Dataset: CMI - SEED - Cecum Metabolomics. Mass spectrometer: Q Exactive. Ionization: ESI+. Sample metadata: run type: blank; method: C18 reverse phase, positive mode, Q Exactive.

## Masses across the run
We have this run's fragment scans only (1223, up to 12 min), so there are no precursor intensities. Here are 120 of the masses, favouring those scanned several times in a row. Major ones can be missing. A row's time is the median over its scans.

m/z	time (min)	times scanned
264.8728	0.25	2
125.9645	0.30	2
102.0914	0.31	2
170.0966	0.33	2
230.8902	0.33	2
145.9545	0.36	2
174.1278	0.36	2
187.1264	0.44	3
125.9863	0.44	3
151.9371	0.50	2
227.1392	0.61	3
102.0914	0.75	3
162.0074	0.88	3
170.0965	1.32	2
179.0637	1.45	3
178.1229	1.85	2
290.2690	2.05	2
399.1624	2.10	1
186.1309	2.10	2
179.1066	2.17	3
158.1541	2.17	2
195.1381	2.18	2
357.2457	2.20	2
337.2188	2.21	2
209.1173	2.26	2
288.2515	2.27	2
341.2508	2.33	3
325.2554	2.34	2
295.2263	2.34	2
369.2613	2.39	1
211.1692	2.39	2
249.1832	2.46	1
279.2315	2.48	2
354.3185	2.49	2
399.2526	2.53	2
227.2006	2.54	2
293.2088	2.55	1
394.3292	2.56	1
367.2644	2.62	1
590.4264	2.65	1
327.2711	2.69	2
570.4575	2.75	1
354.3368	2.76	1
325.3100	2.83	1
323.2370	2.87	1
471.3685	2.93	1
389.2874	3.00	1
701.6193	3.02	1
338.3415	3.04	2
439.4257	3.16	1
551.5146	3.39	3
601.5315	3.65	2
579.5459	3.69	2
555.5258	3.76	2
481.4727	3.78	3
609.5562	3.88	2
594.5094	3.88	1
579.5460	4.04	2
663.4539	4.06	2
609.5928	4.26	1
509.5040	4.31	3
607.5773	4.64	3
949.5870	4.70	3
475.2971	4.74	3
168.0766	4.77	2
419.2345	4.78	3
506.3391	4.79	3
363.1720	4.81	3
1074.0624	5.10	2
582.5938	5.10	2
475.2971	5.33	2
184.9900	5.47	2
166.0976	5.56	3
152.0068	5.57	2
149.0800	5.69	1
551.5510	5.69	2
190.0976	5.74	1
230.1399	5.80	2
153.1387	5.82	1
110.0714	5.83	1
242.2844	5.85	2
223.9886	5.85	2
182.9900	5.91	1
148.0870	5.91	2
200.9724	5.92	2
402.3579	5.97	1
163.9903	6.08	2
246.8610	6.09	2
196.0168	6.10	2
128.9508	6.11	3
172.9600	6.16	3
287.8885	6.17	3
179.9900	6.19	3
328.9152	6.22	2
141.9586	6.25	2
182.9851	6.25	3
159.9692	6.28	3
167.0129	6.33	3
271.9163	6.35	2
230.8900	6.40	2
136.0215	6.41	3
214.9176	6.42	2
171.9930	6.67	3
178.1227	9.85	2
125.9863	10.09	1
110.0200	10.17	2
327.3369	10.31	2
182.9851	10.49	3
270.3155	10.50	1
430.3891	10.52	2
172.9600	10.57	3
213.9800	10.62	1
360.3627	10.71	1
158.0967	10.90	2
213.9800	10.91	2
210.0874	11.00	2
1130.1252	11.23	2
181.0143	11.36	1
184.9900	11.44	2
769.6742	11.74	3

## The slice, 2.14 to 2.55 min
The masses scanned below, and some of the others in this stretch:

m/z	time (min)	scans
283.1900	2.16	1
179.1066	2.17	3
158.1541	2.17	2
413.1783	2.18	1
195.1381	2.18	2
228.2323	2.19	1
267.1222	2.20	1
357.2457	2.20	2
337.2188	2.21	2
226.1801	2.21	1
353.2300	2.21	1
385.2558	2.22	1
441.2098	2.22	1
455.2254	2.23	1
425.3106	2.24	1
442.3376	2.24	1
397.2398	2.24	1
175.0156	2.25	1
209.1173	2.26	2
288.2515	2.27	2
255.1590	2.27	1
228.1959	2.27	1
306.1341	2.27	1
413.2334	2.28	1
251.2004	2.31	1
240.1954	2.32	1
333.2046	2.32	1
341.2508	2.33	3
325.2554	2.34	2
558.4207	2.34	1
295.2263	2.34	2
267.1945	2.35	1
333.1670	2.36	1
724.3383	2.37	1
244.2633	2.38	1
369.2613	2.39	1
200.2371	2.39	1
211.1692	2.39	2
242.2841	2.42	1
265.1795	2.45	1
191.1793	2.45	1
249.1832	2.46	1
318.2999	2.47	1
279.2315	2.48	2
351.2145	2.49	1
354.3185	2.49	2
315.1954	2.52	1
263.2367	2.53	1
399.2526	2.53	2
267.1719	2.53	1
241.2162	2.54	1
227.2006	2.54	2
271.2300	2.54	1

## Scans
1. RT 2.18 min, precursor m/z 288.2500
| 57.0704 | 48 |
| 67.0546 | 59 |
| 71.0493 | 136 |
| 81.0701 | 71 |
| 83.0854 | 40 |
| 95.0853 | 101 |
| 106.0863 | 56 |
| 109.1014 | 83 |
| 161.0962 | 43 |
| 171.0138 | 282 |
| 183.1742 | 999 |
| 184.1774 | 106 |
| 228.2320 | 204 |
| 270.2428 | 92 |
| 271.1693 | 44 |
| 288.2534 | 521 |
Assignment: Low-mass fragments fit 81.0701 C6H9+, 71.0493 C4H7O+, 67.0546 C5H7+. Formula: undetermined. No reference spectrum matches.

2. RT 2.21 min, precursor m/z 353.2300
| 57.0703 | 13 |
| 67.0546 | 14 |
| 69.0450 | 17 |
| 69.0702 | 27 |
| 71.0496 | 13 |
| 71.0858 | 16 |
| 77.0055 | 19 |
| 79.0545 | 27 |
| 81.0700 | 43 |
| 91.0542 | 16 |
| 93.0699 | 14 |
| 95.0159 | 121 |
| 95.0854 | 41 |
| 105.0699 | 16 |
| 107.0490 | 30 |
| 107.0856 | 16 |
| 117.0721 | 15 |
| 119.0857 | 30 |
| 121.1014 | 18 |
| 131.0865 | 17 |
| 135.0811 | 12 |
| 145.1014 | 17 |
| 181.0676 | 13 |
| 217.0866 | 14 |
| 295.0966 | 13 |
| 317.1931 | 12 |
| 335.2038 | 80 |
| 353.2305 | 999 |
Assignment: Best ion formula, uncertain: C20H33O5+. This spectrum alone may not be enough to confirm it.
Assigned peaks: 57.0703 C4H9+; 67.0546 C5H7+; 69.0702 C5H9+; 71.0496 C4H7O+; 71.0858 C5H11+; 79.0545 C6H7+; 81.0700 C6H9+; 91.0542 C7H7+; 93.0699 C7H9+; 95.0854 C7H11+; 105.0699 C8H9+; 107.0490 C7H7O+; 107.0856 C8H11+; 119.0857 C9H11+; 121.1014 C9H13+; 131.0865 C10H11+; 135.0811 C9H11O+; 145.1014 C11H13+; 353.2305 C20H33O5+ precursor

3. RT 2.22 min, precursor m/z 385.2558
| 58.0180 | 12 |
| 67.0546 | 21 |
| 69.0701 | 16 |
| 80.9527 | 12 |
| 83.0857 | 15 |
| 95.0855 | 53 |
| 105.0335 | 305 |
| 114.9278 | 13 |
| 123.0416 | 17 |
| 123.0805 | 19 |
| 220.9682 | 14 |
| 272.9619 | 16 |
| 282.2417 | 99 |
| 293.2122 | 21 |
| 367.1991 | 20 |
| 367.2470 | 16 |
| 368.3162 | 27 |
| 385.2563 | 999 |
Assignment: Low-mass fragments fit 123.0805 C8H11O+, 95.0855 C7H11+, 69.0701 C5H9+, 67.0546 C5H7+. Formula: undetermined. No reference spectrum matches.

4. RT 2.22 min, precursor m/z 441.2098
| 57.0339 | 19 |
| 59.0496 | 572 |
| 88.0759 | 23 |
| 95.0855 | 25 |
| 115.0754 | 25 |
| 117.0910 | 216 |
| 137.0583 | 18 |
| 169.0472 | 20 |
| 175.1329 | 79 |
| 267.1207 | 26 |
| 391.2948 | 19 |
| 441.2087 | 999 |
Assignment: Ion C20H34NaO9+, likely [M+Na]+ of C20H34O9; structure open.
Assigned peaks: 59.0496 C3H7O+; 95.0855 C7H11+; 115.0754 C6H11O2+; 117.0910 C6H13O2+; 175.1329 C9H19O3+; 267.1207 C12H20NaO5+; 441.2087 C20H34NaO9+ precursor

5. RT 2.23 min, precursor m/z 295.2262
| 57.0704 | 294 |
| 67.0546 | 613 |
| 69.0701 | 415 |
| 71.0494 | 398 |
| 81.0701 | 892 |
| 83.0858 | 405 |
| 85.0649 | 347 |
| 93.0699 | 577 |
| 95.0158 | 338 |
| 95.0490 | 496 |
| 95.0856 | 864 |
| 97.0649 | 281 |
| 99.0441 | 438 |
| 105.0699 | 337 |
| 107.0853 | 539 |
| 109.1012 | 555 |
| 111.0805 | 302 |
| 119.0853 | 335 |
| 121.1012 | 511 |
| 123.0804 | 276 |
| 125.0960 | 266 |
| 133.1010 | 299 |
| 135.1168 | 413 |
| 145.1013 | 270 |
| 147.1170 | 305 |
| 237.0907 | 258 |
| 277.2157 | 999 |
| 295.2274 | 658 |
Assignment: The ion is C18H31O3+.
Assigned peaks: 57.0704 C4H9+; 67.0546 C5H7+; 69.0701 C5H9+; 71.0494 C4H7O+; 81.0701 C6H9+; 83.0858 C6H11+; 85.0649 C5H9O+; 93.0699 C7H9+; 95.0490 C6H7O+; 95.0856 C7H11+; 97.0649 C6H9O+; 99.0441 C5H7O2+; 105.0699 C8H9+; 107.0853 C8H11+; 109.1012 C8H13+; 111.0805 C7H11O+; 119.0853 C9H11+; 121.1012 C9H13+; 123.0804 C8H11O+; 125.0960 C8H13O+; 133.1010 C10H13+; 135.1168 C10H15+; 145.1013 C11H13+; 147.1170 C11H15+; 277.2157 C18H29O2+; 295.2274 C18H31O3+ precursor

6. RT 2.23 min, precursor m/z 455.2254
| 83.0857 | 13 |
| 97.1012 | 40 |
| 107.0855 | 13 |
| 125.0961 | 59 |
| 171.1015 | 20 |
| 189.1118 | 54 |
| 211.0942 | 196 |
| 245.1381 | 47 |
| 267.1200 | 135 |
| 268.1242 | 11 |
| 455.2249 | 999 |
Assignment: Best ion formula, uncertain: C21H36NaO9+.
Assigned peaks: 83.0857 C6H11+; 97.1012 C7H13+; 107.0855 C8H11+; 125.0961 C8H13O+; 171.1015 C9H15O3+; 189.1118 C9H17O4+; 211.0942 C9H16NaO4+; 245.1381 C12H21O5+; 267.1200 C12H20NaO5+; 455.2249 C21H36NaO9+ precursor

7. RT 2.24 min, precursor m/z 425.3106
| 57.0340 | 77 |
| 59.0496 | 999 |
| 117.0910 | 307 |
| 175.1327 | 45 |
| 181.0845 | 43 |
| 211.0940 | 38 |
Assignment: PPG (7), CC(O)COC(C)COC(C)COC(C)COC(C)COC(C)COC(C)CO; C21H44O8, [M+H]+. No standard was run. Class: Organooxygen compounds.
Ranked candidates for C21H44O8 [M+H]+: PPG (7), CC(O)COC(C)COC(C)COC(C)COC(C)COC(C)COC(C)CO: 96%; not listed: 4%
Assigned peaks: 57.0340 C3H5O+; 59.0496 C3H7O+; 117.0910 C6H13O2+; 175.1327 C9H19O3+

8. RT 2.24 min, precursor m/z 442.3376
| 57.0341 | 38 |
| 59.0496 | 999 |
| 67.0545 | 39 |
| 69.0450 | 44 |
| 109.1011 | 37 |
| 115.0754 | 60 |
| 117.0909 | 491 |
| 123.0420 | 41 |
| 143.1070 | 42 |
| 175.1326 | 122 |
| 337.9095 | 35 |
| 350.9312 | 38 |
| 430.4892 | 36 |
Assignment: Elutes with scan 7, and the two masses fit one molecule, C21H44O8, as [M+H]+ there and [M+NH4]+ here. Likely PPG (7), CC(O)COC(C)COC(C)COC(C)COC(C)COC(C)COC(C)CO (C21H44O8, [M+NH4]+). Class: Organooxygen compounds.
Ranked candidates for C21H44O8 [M+NH4]+: PPG (7), CC(O)COC(C)COC(C)COC(C)COC(C)COC(C)COC(C)CO: 84%; CC(O)COCC(C)OCC(C)OCC(C)OCC(C)OCC(C)OCC(C)O: 3%; not listed: 13%
Assigned peaks: 59.0496 C3H7O+; 115.0754 C6H11O2+; 117.0909 C6H13O2+; 143.1070 C8H15O2+; 175.1326 C9H19O3+

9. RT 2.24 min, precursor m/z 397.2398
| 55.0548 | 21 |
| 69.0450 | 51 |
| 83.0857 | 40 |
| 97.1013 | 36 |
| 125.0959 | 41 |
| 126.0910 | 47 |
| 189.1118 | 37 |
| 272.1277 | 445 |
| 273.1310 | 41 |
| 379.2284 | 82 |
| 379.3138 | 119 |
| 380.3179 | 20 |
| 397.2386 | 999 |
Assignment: Neutral losses: H2O to 379.2284. Low-mass fragments fit 97.1013 C7H13+, 83.0857 C6H11+, 69.0450 C3H5N2+. Formula: undetermined. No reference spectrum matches.

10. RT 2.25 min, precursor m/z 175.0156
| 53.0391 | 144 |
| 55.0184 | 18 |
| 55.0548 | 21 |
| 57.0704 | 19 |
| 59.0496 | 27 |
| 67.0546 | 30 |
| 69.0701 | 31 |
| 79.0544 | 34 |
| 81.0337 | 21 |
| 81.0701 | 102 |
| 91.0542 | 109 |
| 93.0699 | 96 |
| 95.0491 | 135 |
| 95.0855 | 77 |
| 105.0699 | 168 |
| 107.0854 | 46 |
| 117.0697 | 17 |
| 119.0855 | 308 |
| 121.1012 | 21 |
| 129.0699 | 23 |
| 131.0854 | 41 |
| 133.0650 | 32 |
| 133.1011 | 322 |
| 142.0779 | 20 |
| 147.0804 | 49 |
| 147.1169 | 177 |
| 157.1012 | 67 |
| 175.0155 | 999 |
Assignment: Best ion formula, uncertain: C6H8O4P+. This spectrum alone may not be enough to confirm it.

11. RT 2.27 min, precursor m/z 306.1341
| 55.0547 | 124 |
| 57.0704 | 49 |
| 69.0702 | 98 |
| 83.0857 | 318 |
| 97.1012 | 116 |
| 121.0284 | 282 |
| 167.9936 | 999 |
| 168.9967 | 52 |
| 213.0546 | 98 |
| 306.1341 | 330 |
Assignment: Low-mass fragments fit 97.1012 C7H13+, 83.0857 C6H11+, 69.0702 C5H9+, 55.0547 C4H7+. Formula: undetermined. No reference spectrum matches.

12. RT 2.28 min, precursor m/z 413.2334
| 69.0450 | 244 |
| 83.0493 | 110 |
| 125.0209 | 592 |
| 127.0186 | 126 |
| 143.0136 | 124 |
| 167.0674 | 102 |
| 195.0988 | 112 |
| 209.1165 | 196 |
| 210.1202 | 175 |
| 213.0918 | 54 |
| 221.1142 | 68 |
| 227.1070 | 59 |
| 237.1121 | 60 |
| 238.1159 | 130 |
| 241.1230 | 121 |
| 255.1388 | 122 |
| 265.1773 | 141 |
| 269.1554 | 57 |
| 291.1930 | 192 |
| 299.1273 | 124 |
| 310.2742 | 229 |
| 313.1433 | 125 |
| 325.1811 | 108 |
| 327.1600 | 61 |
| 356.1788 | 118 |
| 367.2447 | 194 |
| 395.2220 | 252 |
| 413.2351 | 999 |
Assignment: Neutral losses: H2O to 395.2220. Low-mass fragments fit 83.0493 C5H7O+, 69.0450 C3H5N2+. Formula: undetermined. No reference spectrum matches.

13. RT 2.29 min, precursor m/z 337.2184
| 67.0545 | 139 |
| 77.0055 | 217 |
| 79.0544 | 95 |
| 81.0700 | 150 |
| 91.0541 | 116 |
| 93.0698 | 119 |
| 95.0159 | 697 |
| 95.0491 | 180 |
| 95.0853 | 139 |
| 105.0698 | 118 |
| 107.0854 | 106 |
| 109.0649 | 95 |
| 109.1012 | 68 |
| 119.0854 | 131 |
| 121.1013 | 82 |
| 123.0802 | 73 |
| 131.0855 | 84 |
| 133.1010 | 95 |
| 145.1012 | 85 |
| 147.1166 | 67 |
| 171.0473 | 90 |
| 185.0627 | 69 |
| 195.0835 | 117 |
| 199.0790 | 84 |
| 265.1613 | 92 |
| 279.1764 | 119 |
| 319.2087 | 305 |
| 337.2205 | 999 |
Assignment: Neutral losses: H2O to 319.2087. Ranked ion formulas (unconfirmed): C20H33O2S+, score 0.88. Assuming C20H33O2S+: assigned ions: 319.2087 C20H31OS+, 279.1764 C17H27OS+, 265.1613 C16H25OS+, 199.0790 C10H15O2S+, 195.0835 C11H15OS+, 185.0627 C9H13O2S+, 171.0473 C8H11O2S+, 147.1166 C11H15+, 145.1012 C11H13+, 133.1010 C10H13+, 131.0855 C10H11+, 123.0802 C8H11O+, 121.1013 C9H13+, 119.0854 C9H11+, 109.1012 C8H13+, 109.0649 C7H9O+, 107.0854 C8H11+, 105.0698 C8H9+, 95.0853 C7H11+, 95.0491 C6H7O+, 95.0159 C2H7O2S+, 93.0698 C7H9+, 91.0541 C7H7+, 81.0700 C6H9+, 79.0544 C6H7+, 77.0055 C2H5OS+, 67.0545 C5H7+. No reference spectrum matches.

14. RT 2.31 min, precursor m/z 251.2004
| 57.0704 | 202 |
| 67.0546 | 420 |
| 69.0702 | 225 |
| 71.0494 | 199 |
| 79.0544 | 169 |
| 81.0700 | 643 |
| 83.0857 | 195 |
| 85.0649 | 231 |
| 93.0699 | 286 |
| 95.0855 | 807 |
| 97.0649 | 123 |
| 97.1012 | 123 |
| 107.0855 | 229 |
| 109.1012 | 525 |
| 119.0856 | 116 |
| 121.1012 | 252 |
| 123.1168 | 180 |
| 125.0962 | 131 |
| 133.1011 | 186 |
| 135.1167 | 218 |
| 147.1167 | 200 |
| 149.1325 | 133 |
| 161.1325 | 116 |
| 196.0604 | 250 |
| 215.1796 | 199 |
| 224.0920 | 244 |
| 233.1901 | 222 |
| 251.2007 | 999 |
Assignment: The ion is C16H27O2+. Class: Fatty Acyls.
Assigned peaks: 57.0704 C4H9+; 67.0546 C5H7+; 69.0702 C5H9+; 71.0494 C4H7O+; 79.0544 C6H7+; 81.0700 C6H9+; 83.0857 C6H11+; 85.0649 C5H9O+; 93.0699 C7H9+; 95.0855 C7H11+; 97.0649 C6H9O+; 97.1012 C7H13+; 107.0855 C8H11+; 109.1012 C8H13+; 119.0856 C9H11+; 121.1012 C9H13+; 123.1168 C9H15+; 125.0962 C8H13O+; 133.1011 C10H13+; 135.1167 C10H15+; 147.1167 C11H15+; 149.1325 C11H17+; 161.1325 C12H17+; 215.1796 C16H23+; 233.1901 C16H25O+; 251.2007 C16H27O2+ precursor

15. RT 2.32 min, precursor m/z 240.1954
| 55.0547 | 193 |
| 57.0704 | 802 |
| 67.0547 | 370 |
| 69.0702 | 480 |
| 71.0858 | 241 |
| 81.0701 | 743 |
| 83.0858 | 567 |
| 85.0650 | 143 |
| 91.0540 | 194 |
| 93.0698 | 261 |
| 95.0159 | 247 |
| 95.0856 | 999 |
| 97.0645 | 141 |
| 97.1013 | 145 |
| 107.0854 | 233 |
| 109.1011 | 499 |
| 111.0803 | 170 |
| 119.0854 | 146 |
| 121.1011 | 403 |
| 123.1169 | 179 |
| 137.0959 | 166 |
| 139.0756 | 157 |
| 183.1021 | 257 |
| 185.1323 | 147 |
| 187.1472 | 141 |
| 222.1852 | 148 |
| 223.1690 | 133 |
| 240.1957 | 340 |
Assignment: Ion C14H26NO2+, likely [M+NH4]+ of C14H22O2; structure open.
Assigned peaks: 55.0547 C4H7+; 57.0704 C4H9+; 67.0547 C5H7+; 69.0702 C5H9+; 71.0858 C5H11+; 81.0701 C6H9+; 83.0858 C6H11+; 85.0650 C5H9O+; 91.0540 C7H7+; 93.0698 C7H9+; 95.0856 C7H11+; 97.0645 C6H9O+; 97.1013 C7H13+; 107.0854 C8H11+; 109.1011 C8H13+; 111.0803 C7H11O+; 119.0854 C9H11+; 121.1011 C9H13+; 123.1169 C9H15+; 137.0959 C9H13O+; 139.0756 C8H11O2+; 187.1472 C14H19+; 222.1852 C14H24NO+; 223.1690 C14H23O2+; 240.1957 C14H26NO2+ precursor

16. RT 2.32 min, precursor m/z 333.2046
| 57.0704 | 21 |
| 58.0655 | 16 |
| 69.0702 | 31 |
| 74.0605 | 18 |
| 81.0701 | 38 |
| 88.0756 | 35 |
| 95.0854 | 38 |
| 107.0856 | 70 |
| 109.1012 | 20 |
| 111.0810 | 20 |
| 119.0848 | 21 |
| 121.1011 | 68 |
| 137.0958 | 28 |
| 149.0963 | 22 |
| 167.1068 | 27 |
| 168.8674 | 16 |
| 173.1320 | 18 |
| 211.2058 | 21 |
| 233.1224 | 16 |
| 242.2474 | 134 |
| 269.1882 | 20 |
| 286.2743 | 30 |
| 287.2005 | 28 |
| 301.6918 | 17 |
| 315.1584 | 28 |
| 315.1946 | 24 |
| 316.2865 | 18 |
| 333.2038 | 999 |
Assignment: Neutral losses: H2O to 315.1946, CH2O2 to 287.2005, CH2O2 + H2O to 269.1882. Low-mass fragments fit 173.1320 C13H17+, 149.0963 C10H13O+, 121.1011 C9H13+, 119.0848 C9H11+, 111.0810 C7H11O+, 109.1012 C8H13+, 107.0856 C8H11+, 95.0854 C7H11+, 88.0756 C4H10NO+, 81.0701 C6H9+, 74.0605 C3H8NO+, 69.0702 C5H9+, 58.0655 C3H8N+, 57.0704 C4H9+. Formula: undetermined. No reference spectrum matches.

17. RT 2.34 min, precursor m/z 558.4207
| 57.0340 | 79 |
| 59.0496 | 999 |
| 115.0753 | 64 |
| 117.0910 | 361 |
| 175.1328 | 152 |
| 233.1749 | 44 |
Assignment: PPG (9), CC(O)COC(C)COC(C)COC(C)COC(C)COC(C)COC(C)COC(C)COC(C)CO; C27H56O10, [M+NH4]+. No standard was run. Class: Organooxygen compounds.
Ranked candidates for C27H56O10 [M+NH4]+: PPG (9), CC(O)COC(C)COC(C)COC(C)COC(C)COC(C)COC(C)COC(C)COC(C)CO: 97%; not listed: 3%
Assigned peaks: 57.0340 C3H5O+; 59.0496 C3H7O+; 115.0753 C6H11O2+; 117.0910 C6H13O2+; 175.1328 C9H19O3+; 233.1749 C12H25O4+

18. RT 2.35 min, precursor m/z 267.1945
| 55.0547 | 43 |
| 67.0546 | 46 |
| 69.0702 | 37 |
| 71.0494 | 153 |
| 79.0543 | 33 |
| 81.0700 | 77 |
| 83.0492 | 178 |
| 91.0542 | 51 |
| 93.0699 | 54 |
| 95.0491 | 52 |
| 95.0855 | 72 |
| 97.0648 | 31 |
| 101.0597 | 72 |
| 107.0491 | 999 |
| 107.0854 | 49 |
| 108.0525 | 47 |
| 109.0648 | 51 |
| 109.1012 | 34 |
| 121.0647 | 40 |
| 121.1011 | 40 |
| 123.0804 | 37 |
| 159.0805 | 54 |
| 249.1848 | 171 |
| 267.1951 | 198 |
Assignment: The ion is C16H27O3+.
Assigned peaks: 55.0547 C4H7+; 67.0546 C5H7+; 71.0494 C4H7O+; 81.0700 C6H9+; 83.0492 C5H7O+; 91.0542 C7H7+; 93.0699 C7H9+; 95.0491 C6H7O+; 95.0855 C7H11+; 101.0597 C5H9O2+; 107.0491 C7H7O+; 107.0854 C8H11+; 109.0648 C7H9O+; 121.0647 C8H9O+; 249.1848 C16H25O2+; 267.1951 C16H27O3+ precursor

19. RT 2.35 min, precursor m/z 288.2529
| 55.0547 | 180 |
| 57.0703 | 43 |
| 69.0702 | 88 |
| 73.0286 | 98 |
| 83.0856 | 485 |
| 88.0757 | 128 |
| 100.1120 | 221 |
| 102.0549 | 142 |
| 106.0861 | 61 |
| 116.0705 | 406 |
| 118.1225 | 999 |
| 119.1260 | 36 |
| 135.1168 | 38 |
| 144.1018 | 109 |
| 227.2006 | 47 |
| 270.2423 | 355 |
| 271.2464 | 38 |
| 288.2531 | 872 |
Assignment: Ion C16H34NO3+, likely [M+H]+ of C16H33NO3; structure open.
Assigned peaks: 55.0547 C4H7+; 57.0703 C4H9+; 69.0702 C5H9+; 73.0286 C3H5O2+; 83.0856 C6H11+; 88.0757 C4H10NO+; 100.1120 C6H14N+; 102.0549 C4H8NO2+; 106.0861 C4H12NO2+; 116.0705 C5H10NO2+; 118.1225 C6H16NO+; 144.1018 C7H14NO2+; 227.2006 C14H27O2+; 270.2423 C16H32NO2+; 288.2531 C16H34NO3+ precursor

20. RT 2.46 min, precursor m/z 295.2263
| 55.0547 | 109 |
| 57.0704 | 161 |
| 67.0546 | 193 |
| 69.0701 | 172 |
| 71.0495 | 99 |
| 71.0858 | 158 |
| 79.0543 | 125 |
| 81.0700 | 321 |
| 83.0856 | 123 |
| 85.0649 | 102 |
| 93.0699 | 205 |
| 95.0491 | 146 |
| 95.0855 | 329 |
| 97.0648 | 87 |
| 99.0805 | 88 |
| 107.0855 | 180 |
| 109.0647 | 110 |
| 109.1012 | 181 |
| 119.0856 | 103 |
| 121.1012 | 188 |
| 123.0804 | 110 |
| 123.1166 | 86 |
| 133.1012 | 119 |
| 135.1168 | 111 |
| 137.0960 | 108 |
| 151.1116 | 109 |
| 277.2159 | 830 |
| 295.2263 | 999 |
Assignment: The ion is C18H31O3+.
Assigned peaks: 55.0547 C4H7+; 57.0704 C4H9+; 67.0546 C5H7+; 69.0701 C5H9+; 71.0495 C4H7O+; 71.0858 C5H11+; 79.0543 C6H7+; 81.0700 C6H9+; 83.0856 C6H11+; 85.0649 C5H9O+; 93.0699 C7H9+; 95.0491 C6H7O+; 95.0855 C7H11+; 97.0648 C6H9O+; 99.0805 C6H11O+; 107.0855 C8H11+; 109.0647 C7H9O+; 109.1012 C8H13+; 119.0856 C9H11+; 121.1012 C9H13+; 123.0804 C8H11O+; 123.1166 C9H15+; 133.1012 C10H13+; 135.1168 C10H15+; 137.0960 C9H13O+; 151.1116 C10H15O+; 277.2159 C18H29O2+; 295.2263 C18H31O3+ precursor

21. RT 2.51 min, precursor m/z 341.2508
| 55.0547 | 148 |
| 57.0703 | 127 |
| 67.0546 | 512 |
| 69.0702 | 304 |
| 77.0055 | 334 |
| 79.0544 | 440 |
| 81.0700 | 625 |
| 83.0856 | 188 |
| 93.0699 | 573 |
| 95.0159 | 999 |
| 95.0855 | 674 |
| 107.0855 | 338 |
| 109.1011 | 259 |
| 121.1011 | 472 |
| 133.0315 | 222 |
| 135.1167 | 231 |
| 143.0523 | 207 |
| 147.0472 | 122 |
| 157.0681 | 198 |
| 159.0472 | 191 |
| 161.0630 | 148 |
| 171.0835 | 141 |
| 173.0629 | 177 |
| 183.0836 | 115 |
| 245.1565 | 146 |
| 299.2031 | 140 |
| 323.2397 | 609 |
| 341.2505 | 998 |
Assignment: Neutral losses: H2O to 323.2397, C3H6 to 299.2031. Ranked ion formulas (unconfirmed): C20H37O2S+, score 0.77. Assuming C20H37O2S+: peaks explained: 323.2397 C20H35OS+, 299.2031 C17H31O2S+, 245.1565 C13H25O2S+, 183.0836 C10H15OS+, 173.0629 C8H13O2S+, 171.0835 C9H15OS+, 161.0630 C7H13O2S+, 159.0472 C7H11O2S+, 157.0681 C8H13OS+, 147.0472 C6H11O2S+, 143.0523 C7H11OS+, 135.1167 C10H15+, 133.0315 C5H9O2S+, 121.1011 C9H13+, 109.1011 C8H13+, 107.0855 C8H11+, 95.0855 C7H11+, 95.0159 C2H7O2S+, 93.0699 C7H9+, 83.0856 C6H11+, 81.0700 C6H9+, 79.0544 C6H7+, 77.0055 C2H5OS+, 69.0702 C5H9+, 67.0546 C5H7+, 57.0703 C4H9+, 55.0547 C4H7+. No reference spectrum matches.

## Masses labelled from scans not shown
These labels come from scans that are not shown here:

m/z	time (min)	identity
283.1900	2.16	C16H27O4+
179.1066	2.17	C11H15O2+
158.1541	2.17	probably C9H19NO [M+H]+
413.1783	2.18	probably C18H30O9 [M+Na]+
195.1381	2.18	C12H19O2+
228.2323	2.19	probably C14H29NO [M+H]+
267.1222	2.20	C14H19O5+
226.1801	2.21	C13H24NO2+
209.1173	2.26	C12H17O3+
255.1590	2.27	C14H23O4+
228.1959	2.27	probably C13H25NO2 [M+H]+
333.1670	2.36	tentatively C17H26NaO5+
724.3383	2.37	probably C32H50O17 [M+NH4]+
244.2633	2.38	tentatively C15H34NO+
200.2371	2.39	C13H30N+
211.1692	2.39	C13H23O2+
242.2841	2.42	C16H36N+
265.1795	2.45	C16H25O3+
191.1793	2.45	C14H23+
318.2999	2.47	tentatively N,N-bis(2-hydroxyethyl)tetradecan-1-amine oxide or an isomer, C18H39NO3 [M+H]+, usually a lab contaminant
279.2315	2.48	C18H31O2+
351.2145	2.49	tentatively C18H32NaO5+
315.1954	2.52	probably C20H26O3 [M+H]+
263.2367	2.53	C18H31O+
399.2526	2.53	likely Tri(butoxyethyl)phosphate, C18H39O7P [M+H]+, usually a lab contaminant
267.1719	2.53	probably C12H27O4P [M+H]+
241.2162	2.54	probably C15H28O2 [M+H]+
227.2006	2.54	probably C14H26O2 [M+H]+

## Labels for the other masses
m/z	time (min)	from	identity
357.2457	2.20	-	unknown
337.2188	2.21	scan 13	unknown
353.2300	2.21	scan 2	tentatively C20H33O5+
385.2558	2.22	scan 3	unknown
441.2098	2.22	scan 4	probably C20H34O9 [M+Na]+
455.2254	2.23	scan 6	tentatively C21H36NaO9+
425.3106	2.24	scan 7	PPG (7), C21H44O8 [M+H]+, usually a lab contaminant
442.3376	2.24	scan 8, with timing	probably [M+NH4]+ of the molecule that gives 425.3106 (PPG (7)), usually a lab contaminant
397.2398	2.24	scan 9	unknown
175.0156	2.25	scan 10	tentatively C6H8O4P+
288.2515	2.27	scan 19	probably C16H33NO3 [M+H]+
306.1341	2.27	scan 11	unknown
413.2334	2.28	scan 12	unknown
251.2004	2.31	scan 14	C16H27O2+
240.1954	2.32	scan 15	probably C14H22O2 [M+NH4]+
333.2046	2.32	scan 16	unknown
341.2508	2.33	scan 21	unknown
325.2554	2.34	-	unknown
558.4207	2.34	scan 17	PPG (9), C27H56O10 [M+NH4]+, usually a lab contaminant
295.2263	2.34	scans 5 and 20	C18H31O3+
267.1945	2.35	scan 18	C16H27O3+
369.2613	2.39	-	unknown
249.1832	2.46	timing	probably [M+Na]+ of the molecule that gives 227.2006 (C14H26O2)
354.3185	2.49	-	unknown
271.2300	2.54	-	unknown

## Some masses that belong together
- At 2.24 min, 2 masses probably come from one molecule, PPG (7) (C21H44O8), usually a lab contaminant: 425.3106 [M+H]+ and 442.3376 [M+NH4]+.
- At 2.54 min, 2 masses probably come from one molecule, C14H26O2: 227.2006 [M+H]+ and 249.1832 [M+Na]+.